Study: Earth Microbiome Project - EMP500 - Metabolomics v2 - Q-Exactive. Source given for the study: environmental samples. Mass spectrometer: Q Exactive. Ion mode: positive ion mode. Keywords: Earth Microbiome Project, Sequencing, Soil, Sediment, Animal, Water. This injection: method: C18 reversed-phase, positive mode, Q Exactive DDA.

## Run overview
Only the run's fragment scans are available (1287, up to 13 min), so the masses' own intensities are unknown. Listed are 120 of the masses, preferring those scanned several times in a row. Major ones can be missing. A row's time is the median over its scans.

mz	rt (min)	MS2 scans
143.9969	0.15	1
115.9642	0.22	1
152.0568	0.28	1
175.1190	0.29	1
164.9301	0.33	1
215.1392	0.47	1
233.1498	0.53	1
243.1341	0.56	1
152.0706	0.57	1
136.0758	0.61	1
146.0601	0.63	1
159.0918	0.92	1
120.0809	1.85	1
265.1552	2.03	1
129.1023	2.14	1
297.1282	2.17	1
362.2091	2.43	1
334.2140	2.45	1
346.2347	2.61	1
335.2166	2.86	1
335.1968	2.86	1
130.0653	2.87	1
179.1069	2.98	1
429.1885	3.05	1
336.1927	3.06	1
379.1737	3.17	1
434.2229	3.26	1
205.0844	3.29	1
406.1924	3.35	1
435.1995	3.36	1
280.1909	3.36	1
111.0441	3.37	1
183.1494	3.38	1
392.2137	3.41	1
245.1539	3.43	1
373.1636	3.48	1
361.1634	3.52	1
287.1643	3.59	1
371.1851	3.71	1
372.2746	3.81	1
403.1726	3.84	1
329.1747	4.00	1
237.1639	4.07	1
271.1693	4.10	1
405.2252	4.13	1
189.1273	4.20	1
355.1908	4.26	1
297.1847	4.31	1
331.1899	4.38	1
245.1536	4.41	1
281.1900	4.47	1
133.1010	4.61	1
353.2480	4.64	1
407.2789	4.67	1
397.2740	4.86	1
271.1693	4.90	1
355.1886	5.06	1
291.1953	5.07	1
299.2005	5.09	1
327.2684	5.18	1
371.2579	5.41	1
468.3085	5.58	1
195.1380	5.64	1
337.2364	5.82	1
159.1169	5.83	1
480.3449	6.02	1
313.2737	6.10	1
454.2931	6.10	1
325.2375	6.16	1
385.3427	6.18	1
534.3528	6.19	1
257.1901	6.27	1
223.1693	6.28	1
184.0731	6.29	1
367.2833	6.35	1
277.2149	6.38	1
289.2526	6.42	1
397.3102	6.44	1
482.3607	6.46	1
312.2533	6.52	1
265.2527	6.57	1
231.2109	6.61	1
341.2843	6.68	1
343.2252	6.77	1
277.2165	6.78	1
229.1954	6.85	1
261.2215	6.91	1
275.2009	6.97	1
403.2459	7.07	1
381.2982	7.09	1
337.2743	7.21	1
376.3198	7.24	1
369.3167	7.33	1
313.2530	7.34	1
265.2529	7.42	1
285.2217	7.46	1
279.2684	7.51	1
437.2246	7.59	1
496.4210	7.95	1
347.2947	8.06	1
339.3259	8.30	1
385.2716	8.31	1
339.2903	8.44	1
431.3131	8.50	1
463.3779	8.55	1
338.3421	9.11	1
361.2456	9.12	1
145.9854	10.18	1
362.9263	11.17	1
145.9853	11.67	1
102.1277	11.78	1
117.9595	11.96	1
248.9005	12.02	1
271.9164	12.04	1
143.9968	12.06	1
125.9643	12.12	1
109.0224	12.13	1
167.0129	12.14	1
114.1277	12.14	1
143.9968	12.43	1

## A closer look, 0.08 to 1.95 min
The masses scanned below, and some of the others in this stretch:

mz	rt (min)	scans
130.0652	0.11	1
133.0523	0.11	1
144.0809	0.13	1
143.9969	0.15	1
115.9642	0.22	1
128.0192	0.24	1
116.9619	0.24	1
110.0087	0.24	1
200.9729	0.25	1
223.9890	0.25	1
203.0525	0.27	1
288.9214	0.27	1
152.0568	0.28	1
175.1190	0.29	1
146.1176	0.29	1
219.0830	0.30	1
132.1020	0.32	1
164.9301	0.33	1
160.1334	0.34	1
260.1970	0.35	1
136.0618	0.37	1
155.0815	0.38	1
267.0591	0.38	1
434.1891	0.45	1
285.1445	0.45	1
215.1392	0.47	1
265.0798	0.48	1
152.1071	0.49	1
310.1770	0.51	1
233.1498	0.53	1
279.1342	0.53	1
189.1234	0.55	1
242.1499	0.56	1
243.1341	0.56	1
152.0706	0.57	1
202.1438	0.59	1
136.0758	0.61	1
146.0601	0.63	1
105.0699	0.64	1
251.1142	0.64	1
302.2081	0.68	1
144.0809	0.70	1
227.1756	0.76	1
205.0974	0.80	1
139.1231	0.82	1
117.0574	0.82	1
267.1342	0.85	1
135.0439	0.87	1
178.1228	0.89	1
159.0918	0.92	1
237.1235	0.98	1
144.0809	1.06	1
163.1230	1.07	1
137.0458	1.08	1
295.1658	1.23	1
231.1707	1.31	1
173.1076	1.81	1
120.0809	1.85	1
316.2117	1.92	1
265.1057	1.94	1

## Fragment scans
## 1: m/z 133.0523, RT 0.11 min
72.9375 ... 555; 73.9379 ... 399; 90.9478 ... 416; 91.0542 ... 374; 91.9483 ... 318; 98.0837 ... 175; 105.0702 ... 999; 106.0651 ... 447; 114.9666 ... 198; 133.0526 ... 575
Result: Small ions: 91.0542 C7H7+.

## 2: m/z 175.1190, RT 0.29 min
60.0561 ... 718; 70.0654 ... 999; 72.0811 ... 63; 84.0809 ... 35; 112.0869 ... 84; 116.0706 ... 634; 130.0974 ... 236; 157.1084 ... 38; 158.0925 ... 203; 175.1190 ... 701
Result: Putatively Arginine (C6H14N4O2, [M+H]+): N(CCCC(N)C(=O)O)=C(N)N.
Assigned peaks:
70.0654 = C4H8N+
72.0811 = C4H10N+
112.0869 = C5H10N3+ (CH5NO2 lost)
116.0706 = C5H10NO2+ (CH5N3 lost)
130.0974 = C5H12N3O+ (CH3NO lost)
157.1084 = C6H13N4O+ (H2O lost)
158.0925 = C6H12N3O2+ (NH3 lost)
175.1190 = C6H15N4O2+ precursor

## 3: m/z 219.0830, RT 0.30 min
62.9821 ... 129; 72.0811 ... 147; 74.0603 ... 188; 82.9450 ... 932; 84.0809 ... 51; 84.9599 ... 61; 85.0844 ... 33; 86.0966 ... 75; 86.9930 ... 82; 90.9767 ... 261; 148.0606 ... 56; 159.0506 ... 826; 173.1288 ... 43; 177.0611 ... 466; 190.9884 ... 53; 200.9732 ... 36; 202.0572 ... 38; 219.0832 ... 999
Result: Elutes with scan 2, and the two masses fit one molecule, C6H14N4O2, as [M+H]+ there and [M+2Na-H]+ here. Without that clue: No confident match or formula.

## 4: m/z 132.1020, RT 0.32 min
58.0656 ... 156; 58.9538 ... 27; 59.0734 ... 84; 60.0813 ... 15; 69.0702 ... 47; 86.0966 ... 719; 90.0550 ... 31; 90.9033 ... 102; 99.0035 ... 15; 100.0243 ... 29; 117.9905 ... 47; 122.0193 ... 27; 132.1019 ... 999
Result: The ion is C6H14NO2+. May be an in-source fragment. Confidence 1.00.
Assigned peaks:
58.0656 = C3H8N+ (C3H6O2 lost)
69.0702 = C5H9+ (CH5NO2 lost)
86.0966 = C5H12N+ (CH2O2 lost)
90.0550 = C3H8NO2+ (C3H6 lost)
132.1019 = C6H14NO2+ precursor

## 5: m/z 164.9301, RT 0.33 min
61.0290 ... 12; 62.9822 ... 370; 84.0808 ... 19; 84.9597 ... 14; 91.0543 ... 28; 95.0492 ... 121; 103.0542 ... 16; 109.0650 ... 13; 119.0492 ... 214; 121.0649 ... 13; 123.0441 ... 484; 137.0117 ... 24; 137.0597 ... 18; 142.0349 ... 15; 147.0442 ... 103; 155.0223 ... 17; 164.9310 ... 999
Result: Unassigned.

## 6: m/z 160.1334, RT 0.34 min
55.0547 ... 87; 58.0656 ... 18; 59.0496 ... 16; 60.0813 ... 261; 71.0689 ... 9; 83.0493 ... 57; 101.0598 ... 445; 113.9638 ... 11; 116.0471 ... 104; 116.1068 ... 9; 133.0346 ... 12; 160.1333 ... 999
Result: The ion is C8H18NO2+. Confidence 1.00.
Assigned peaks:
55.0547 = C4H7+
60.0813 = C3H10N+
83.0493 = C5H7O+
101.0598 = C5H9O2+ (C3H9N lost)
160.1333 = C8H18NO2+ precursor

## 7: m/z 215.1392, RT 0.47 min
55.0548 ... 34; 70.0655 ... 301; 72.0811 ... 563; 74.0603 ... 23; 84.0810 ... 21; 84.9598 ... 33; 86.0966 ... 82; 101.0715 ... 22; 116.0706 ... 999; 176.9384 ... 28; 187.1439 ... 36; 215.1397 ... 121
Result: Neutral formula C10H18N2O3 ([M+H]+); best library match Valylproline, SMILES C1CCN(C(=O)C(N)C(C)C)C1C(=O)O.
Assigned peaks:
55.0548 = C4H7+
70.0655 = C4H8N+ pyrrolinium (proline/pyrrolidine immonium)
72.0811 = C4H10N+ valine immonium
74.0603 = C3H8NO+
84.0810 = C5H10N+
86.0966 = C5H12N+
116.0706 = C5H10NO2+ (C5H9NO lost)
215.1397 = C10H19N2O3+ precursor

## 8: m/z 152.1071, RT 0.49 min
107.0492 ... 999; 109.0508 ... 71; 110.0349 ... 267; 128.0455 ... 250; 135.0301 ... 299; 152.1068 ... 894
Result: The ion is C9H14NO+. Confidence 1.00.
Assigned peaks:
107.0492 = C7H7O+ (C2H7N lost)
152.1068 = C9H14NO+ precursor

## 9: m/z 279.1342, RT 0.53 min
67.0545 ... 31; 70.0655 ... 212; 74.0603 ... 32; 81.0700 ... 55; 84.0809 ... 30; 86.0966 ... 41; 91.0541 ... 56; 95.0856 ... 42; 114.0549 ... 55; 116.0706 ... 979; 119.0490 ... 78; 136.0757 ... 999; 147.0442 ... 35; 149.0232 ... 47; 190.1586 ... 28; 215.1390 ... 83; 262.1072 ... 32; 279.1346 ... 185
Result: [M+H]+ of tyrosyl-proline (C14H18N2O4); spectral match. NC(Cc1ccc(O)cc1)C(=O)N1CCCC1C(=O)O.
Assigned peaks:
70.0655 = C4H8N+ pyrrolinium (proline/pyrrolidine immonium)
91.0541 = C7H7+ benzyl/tropylium
114.0549 = C5H8NO2+
116.0706 = C5H10NO2+
119.0490 = C8H7O+
136.0757 = C8H10NO+ tyrosine immonium
147.0442 = C9H7O2+
262.1072 = C14H16NO4+ (NH3 lost)
279.1346 = C14H19N2O4+ precursor

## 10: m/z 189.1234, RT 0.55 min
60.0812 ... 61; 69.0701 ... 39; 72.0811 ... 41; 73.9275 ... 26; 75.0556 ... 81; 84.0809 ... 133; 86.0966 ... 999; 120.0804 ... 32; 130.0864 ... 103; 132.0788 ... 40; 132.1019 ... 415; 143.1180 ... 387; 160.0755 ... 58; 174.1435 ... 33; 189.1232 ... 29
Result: C8H17N2O3+; most likely C8H16N2O3 as [M+H]+. No structure assigned. Confidence 0.95.
Ranked candidates for C8H16N2O3 [M+H]+:
Gly-Ile, CCC(C)C(NC(=O)CN)C(=O)O: 0.15
Gly-Leu, CC(C)CC(NC(=O)CN)C(=O)O: 0.12
other: 0.73
Assigned peaks:
60.0812 = C3H10N+
72.0811 = C4H10N+
75.0556 = C2H7N2O+
84.0809 = C5H10N+
86.0966 = C5H12N+
130.0864 = C6H12NO2+ (C2H5NO lost)
132.1019 = C6H14NO2+ (C2H3NO lost)
143.1180 = C7H15N2O+ (CH2O2 lost)
189.1232 = C8H17N2O3+ precursor

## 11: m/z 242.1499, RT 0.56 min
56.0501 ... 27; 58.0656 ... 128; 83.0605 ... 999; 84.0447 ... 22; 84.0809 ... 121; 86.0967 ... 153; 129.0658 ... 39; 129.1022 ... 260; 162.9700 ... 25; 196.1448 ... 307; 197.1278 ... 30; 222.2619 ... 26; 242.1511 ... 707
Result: The ion is C11H20N3O3+. Confidence 0.99.
Assigned peaks:
58.0656 = C3H8N+
83.0605 = C4H7N2+
84.0809 = C5H10N+
86.0967 = C5H12N+
129.1022 = C6H13N2O+
196.1448 = C10H18N3O+ (CH2O2 lost)
242.1511 = C11H20N3O3+ precursor

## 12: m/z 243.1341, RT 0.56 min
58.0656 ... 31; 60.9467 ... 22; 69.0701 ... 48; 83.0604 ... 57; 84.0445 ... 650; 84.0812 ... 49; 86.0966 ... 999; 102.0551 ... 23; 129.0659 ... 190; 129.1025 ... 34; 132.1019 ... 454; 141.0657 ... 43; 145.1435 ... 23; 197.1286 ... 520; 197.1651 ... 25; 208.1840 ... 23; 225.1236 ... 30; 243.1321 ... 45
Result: Level 3: related to the [M+H]+ ion of Pyroglutamylvaline, CC(C)C(NC(=O)C1CCC(=O)N1)C(=O)O, with +CH2 (+14.0157 Da). (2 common, 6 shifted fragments) So [M+H]+ of C11H18N2O4. Suggests one more CH2 (methylated form or homolog). The scaffold is a hypothesis.
Assigned peaks:
69.0701 = C5H9+
84.0445 = C4H6NO+
84.0812 = C5H10N+
86.0966 = C5H12N+
129.0659 = C5H9N2O2+
132.1019 = C6H14NO2+
197.1286 = C10H17N2O2+ (CH2O2 lost)
225.1236 = C11H17N2O3+ (H2O lost)
243.1321 = C11H19N2O4+ precursor

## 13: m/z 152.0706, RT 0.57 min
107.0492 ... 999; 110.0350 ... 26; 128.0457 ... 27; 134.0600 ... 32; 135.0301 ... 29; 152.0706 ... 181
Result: The ion is C8H10NO2+. May be an in-source fragment. Confidence 1.00.
Assigned peaks:
107.0492 = C7H7O+ (CH3NO lost)
152.0706 = C8H10NO2+ precursor

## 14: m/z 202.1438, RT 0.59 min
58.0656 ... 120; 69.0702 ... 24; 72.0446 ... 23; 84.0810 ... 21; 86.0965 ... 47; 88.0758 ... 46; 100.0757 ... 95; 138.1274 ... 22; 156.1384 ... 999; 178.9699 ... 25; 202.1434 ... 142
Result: C10H20NO3+; most likely C10H19NO3 as [M+H]+. No structure assigned. Confidence 0.97.
Ranked candidates for C10H19NO3 [M+H]+:
CC(=O)C(C)NC(CC(C)C)C(=O)O (in silico): 0.08
CCC(C)C(NC(C)C(C)=O)C(=O)O (in silico): 0.07
other: 0.85
Assigned peaks:
58.0656 = C3H8N+
86.0965 = C5H12N+
88.0758 = C4H10NO+
100.0757 = C5H10NO+
156.1384 = C9H18NO+ (CH2O2 lost)
202.1434 = C10H20NO3+ precursor

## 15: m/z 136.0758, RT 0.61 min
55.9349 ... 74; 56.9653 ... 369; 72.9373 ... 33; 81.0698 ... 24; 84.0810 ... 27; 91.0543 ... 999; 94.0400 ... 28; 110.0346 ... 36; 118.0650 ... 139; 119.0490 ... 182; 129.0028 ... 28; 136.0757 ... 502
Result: The ion is C8H10NO+. Confidence 1.00.
Assigned peaks:
91.0543 = C7H7+ (CH3NO lost)
118.0650 = C8H8N+ (H2O lost)
119.0490 = C8H7O+ (NH3 lost)
136.0757 = C8H10NO+ precursor

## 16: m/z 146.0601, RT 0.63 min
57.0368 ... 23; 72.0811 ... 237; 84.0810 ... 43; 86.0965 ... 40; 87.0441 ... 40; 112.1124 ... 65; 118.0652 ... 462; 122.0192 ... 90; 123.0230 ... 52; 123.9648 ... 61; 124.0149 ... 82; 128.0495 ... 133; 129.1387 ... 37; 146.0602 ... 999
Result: The ion is C9H8NO+. Confidence 0.98. Likely class: Quinolines and derivatives.
Assigned peaks:
118.0652 = C8H8N+ (CO lost)
128.0495 = C9H6N+ (H2O lost)
146.0602 = C9H8NO+ precursor

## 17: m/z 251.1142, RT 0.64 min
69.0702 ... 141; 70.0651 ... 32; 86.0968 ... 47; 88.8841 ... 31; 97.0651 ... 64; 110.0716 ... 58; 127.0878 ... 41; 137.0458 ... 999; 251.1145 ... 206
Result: C11H15N4O3+; most likely C11H14N4O3 as [M+H]+. No structure assigned. Confidence 0.93.
Ranked candidates for C11H14N4O3 [M+H]+:
O=C(O)CCCCCn1cnc2c(=O)[nH]cnc21 (in silico): 0.18
Aristeromycin M, CC1CC(n2cnc3c(=O)[nH]cnc32)C(O)C1O: 0.06
other: 0.76
Assigned peaks:
69.0702 = C5H9+
86.0968 = C5H12N+
97.0651 = C6H9O+
110.0716 = C5H8N3+
137.0458 = C5H5N4O+
251.1145 = C11H15N4O3+ precursor

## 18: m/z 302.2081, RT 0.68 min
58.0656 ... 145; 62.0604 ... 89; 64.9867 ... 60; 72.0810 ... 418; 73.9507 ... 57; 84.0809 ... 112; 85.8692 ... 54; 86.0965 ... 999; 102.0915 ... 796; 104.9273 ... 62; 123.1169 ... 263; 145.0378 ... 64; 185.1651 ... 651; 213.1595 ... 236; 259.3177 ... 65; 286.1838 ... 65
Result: C14H28N3O4+; most likely C14H27N3O4 as [M+H]+. No structure assigned. Confidence 0.97.
Assigned peaks:
58.0656 = C3H8N+
62.0604 = C2H8NO+
72.0810 = C4H10N+
84.0809 = C5H10N+
86.0965 = C5H12N+
102.0915 = C5H12NO+
123.1169 = C9H15+
185.1651 = C10H21N2O+
213.1595 = C11H21N2O2+ (C3H7NO2 lost)

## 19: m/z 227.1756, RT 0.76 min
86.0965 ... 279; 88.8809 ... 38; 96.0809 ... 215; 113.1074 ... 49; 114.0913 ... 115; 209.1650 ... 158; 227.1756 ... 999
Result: The ion is C12H23N2O2+. Confidence 1.00.
Assigned peaks:
86.0965 = C5H12N+
96.0809 = C6H10N+
113.1074 = C6H13N2+
114.0913 = C6H12NO+
209.1650 = C12H21N2O+ (H2O lost)
227.1756 = C12H23N2O2+ precursor

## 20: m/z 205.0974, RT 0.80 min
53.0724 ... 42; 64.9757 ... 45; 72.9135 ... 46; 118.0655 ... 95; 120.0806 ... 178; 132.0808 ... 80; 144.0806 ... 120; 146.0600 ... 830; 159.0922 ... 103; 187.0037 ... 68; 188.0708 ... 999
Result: [M+H]+ of Tryptophan (C11H12N2O2); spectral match. NC(Cc1c[nH]c2ccccc12)C(=O)O Alternative with the same formula: O=C(O)CNCc1c[nH]c2ccccc12.
Assigned peaks:
118.0655 = C8H8N+ (C3H5NO2 lost)
132.0808 = C9H10N+ (C2H3NO2 lost)
144.0806 = C10H10N+ (CH3NO2 lost)
146.0600 = C9H8NO+ (C2H5NO lost)
159.0922 = C10H11N2+ (CH2O2 lost)
188.0708 = C11H10NO2+ (NH3 lost)

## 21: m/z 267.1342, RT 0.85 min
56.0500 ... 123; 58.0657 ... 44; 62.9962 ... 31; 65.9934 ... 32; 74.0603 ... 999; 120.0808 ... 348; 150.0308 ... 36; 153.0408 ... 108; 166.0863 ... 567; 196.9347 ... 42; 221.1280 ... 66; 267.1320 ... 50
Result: [M+H]+, C13H18N2O4, CC(O)C(N)C(=O)NC(Cc1ccccc1)C(=O)O, H-Thr-Phe-OH [level 2].
Assigned peaks:
56.0500 = C3H6N+
58.0657 = C3H8N+
74.0603 = C3H8NO+
120.0808 = C8H10N+ phenylalanine immonium
166.0863 = C9H12NO2+
221.1280 = C12H17N2O2+ (CH2O2 lost)
267.1320 = C13H19N2O4+ precursor

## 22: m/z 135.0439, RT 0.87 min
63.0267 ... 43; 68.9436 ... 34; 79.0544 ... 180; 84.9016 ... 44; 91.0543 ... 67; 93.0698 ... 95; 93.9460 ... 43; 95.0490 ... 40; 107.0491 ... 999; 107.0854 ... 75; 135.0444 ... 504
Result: The ion is C8H7O2+. Confidence 1.00.
Assigned peaks:
79.0544 = C6H7+ (C2O2 lost)
91.0543 = C7H7+ (CO2 lost)
107.0491 = C7H7O+ (CO lost)
135.0444 = C8H7O2+ precursor

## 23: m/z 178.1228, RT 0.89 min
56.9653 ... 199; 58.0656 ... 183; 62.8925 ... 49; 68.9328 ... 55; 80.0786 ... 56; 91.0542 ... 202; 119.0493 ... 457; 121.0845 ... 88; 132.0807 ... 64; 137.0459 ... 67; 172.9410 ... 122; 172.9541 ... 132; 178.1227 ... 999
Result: The ion is C11H16NO+. Confidence 1.00.
Ranked candidates for C11H16NO [M]+:
(2-formylphenyl)methyl-trimethylazanium, C[N+](C)(C)Cc1ccccc1C=O: 0.35
(3-formylphenyl)methyl-trimethylazanium, C[N+](C)(C)Cc1cccc(C=O)c1: 0.12
trimethyl(phenacyl)azanium, C[N+](C)(C)CC(=O)c1ccccc1: 0.12
(4-formylphenyl)methyl-trimethylazanium, C[N+](C)(C)Cc1ccc(C=O)cc1: 0.05
[(E)-2-(4-hydroxyphenyl)ethenyl]-trimethylazanium, C[N+](C)(C)C=Cc1ccc(O)cc1: 0.03
other: 0.33
Assigned peaks:
58.0656 = C3H8N+
91.0542 = C7H7+ (C4H9NO lost)
119.0493 = C8H7O+ (C3H9N lost)
132.0807 = C9H10N+ (C2H6O lost)
178.1227 = C11H16NO+ precursor

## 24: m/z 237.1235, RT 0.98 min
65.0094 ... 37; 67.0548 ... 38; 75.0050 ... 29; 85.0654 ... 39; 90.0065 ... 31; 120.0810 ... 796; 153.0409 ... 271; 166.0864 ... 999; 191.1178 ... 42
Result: C12H17N2O3+; most likely C12H16N2O3 as [M+H]+. No structure assigned. Confidence 0.97.
Ranked candidates for C12H16N2O3 [M+H]+:
Ala-phe, CC(N)C(=O)NC(Cc1ccccc1)C(=O)O: 0.30
other: 0.70
Assigned peaks:
120.0810 = C8H10N+
166.0864 = C9H12NO2+ (C3H5NO lost)
191.1178 = C11H15N2O+ (CH2O2 lost)

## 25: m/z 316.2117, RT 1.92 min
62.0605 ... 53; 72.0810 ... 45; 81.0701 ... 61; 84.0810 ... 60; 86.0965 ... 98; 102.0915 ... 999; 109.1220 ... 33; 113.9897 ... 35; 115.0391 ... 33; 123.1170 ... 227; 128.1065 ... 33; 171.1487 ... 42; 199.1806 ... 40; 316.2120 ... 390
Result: C16H30NO5+; most likely C16H29NO5 as [M+H]+. No structure assigned. Confidence 0.96.
Ranked candidates for C16H29NO5 [M+H]+:
COC(=O)CCC(=O)OCCN1C(C)(C)CC(O)CC1(C)C: 0.10
CC1(C)CC(OC(=O)CCCC(=O)O)CC(C)(C)N1CCO (in silico): 0.04
COC(=O)CCC(=O)OC1CC(C)(C)N(CCO)C(C)(C)C1 (in silico): 0.04
other: 0.82
Assigned peaks:
62.0605 = C2H8NO+
72.0810 = C4H10N+
81.0701 = C6H9+
84.0810 = C5H10N+
86.0965 = C5H12N+
102.0915 = C5H12NO+
123.1170 = C9H15+
316.2120 = C16H30NO5+ precursor

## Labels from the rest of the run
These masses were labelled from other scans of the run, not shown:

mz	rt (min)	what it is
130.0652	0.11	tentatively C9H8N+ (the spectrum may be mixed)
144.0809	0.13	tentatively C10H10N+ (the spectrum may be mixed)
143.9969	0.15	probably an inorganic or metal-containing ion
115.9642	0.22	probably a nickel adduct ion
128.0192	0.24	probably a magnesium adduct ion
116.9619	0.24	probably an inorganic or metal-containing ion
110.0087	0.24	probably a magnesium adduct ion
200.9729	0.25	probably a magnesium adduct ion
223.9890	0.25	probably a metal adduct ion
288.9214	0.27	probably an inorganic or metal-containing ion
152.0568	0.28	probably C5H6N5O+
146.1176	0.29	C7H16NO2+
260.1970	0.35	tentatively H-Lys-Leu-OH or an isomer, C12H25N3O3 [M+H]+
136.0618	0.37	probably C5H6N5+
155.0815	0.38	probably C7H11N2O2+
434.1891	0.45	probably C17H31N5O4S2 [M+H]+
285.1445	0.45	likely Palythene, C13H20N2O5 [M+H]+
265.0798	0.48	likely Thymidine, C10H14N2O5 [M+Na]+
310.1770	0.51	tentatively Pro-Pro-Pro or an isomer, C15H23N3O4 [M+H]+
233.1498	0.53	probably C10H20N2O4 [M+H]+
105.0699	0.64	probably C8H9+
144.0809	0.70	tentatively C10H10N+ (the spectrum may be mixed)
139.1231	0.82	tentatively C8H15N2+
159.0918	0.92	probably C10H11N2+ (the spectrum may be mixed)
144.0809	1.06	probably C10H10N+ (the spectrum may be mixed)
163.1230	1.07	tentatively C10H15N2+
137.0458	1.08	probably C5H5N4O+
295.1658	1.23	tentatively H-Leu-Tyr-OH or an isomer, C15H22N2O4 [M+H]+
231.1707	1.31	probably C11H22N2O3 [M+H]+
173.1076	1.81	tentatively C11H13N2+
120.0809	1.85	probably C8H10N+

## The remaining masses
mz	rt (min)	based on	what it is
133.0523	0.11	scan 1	unknown
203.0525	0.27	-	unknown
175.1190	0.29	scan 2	putatively Arginine, C6H14N4O2 [M+H]+
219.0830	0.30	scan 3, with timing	probably [M+2Na-H]+ of the molecule that gives 175.1190 (putatively Arginine)
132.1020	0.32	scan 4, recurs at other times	C6H14NO2+ (perhaps background, or a peak's tail)
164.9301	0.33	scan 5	unknown
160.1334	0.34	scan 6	C8H18NO2+
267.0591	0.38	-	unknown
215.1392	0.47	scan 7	putatively Valylproline, C10H18N2O3 [M+H]+
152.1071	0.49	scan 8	C9H14NO+
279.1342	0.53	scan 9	putatively tyrosyl-proline, C14H18N2O4 [M+H]+
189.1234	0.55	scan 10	probably C8H16N2O3 [M+H]+
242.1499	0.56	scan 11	C11H20N3O3+
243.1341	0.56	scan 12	probably C11H18N2O4 [M+H]+
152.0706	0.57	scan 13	C8H10NO2+
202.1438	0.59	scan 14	probably C10H19NO3 [M+H]+
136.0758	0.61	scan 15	C8H10NO+
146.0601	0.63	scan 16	C9H8NO+
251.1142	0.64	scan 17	probably C11H14N4O3 [M+H]+
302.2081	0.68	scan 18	probably C14H27N3O4 [M+H]+
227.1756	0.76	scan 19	C12H23N2O2+
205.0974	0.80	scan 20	putatively Tryptophan or an isomer, C11H12N2O2 [M+H]+
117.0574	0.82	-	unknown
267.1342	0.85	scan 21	putatively H-Thr-Phe-OH, C13H18N2O4 [M+H]+
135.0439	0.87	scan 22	C8H7O2+
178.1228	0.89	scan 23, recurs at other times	C11H16NO+ (perhaps background, or a peak's tail)
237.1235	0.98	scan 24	probably C12H16N2O3 [M+H]+
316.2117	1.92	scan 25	probably C16H29NO5 [M+H]+
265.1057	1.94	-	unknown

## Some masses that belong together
- At 0.29 min, 2 masses probably come from one molecule, putatively Arginine (C6H14N4O2): 175.1190 [M+H]+ and 219.0830 [M+2Na-H]+.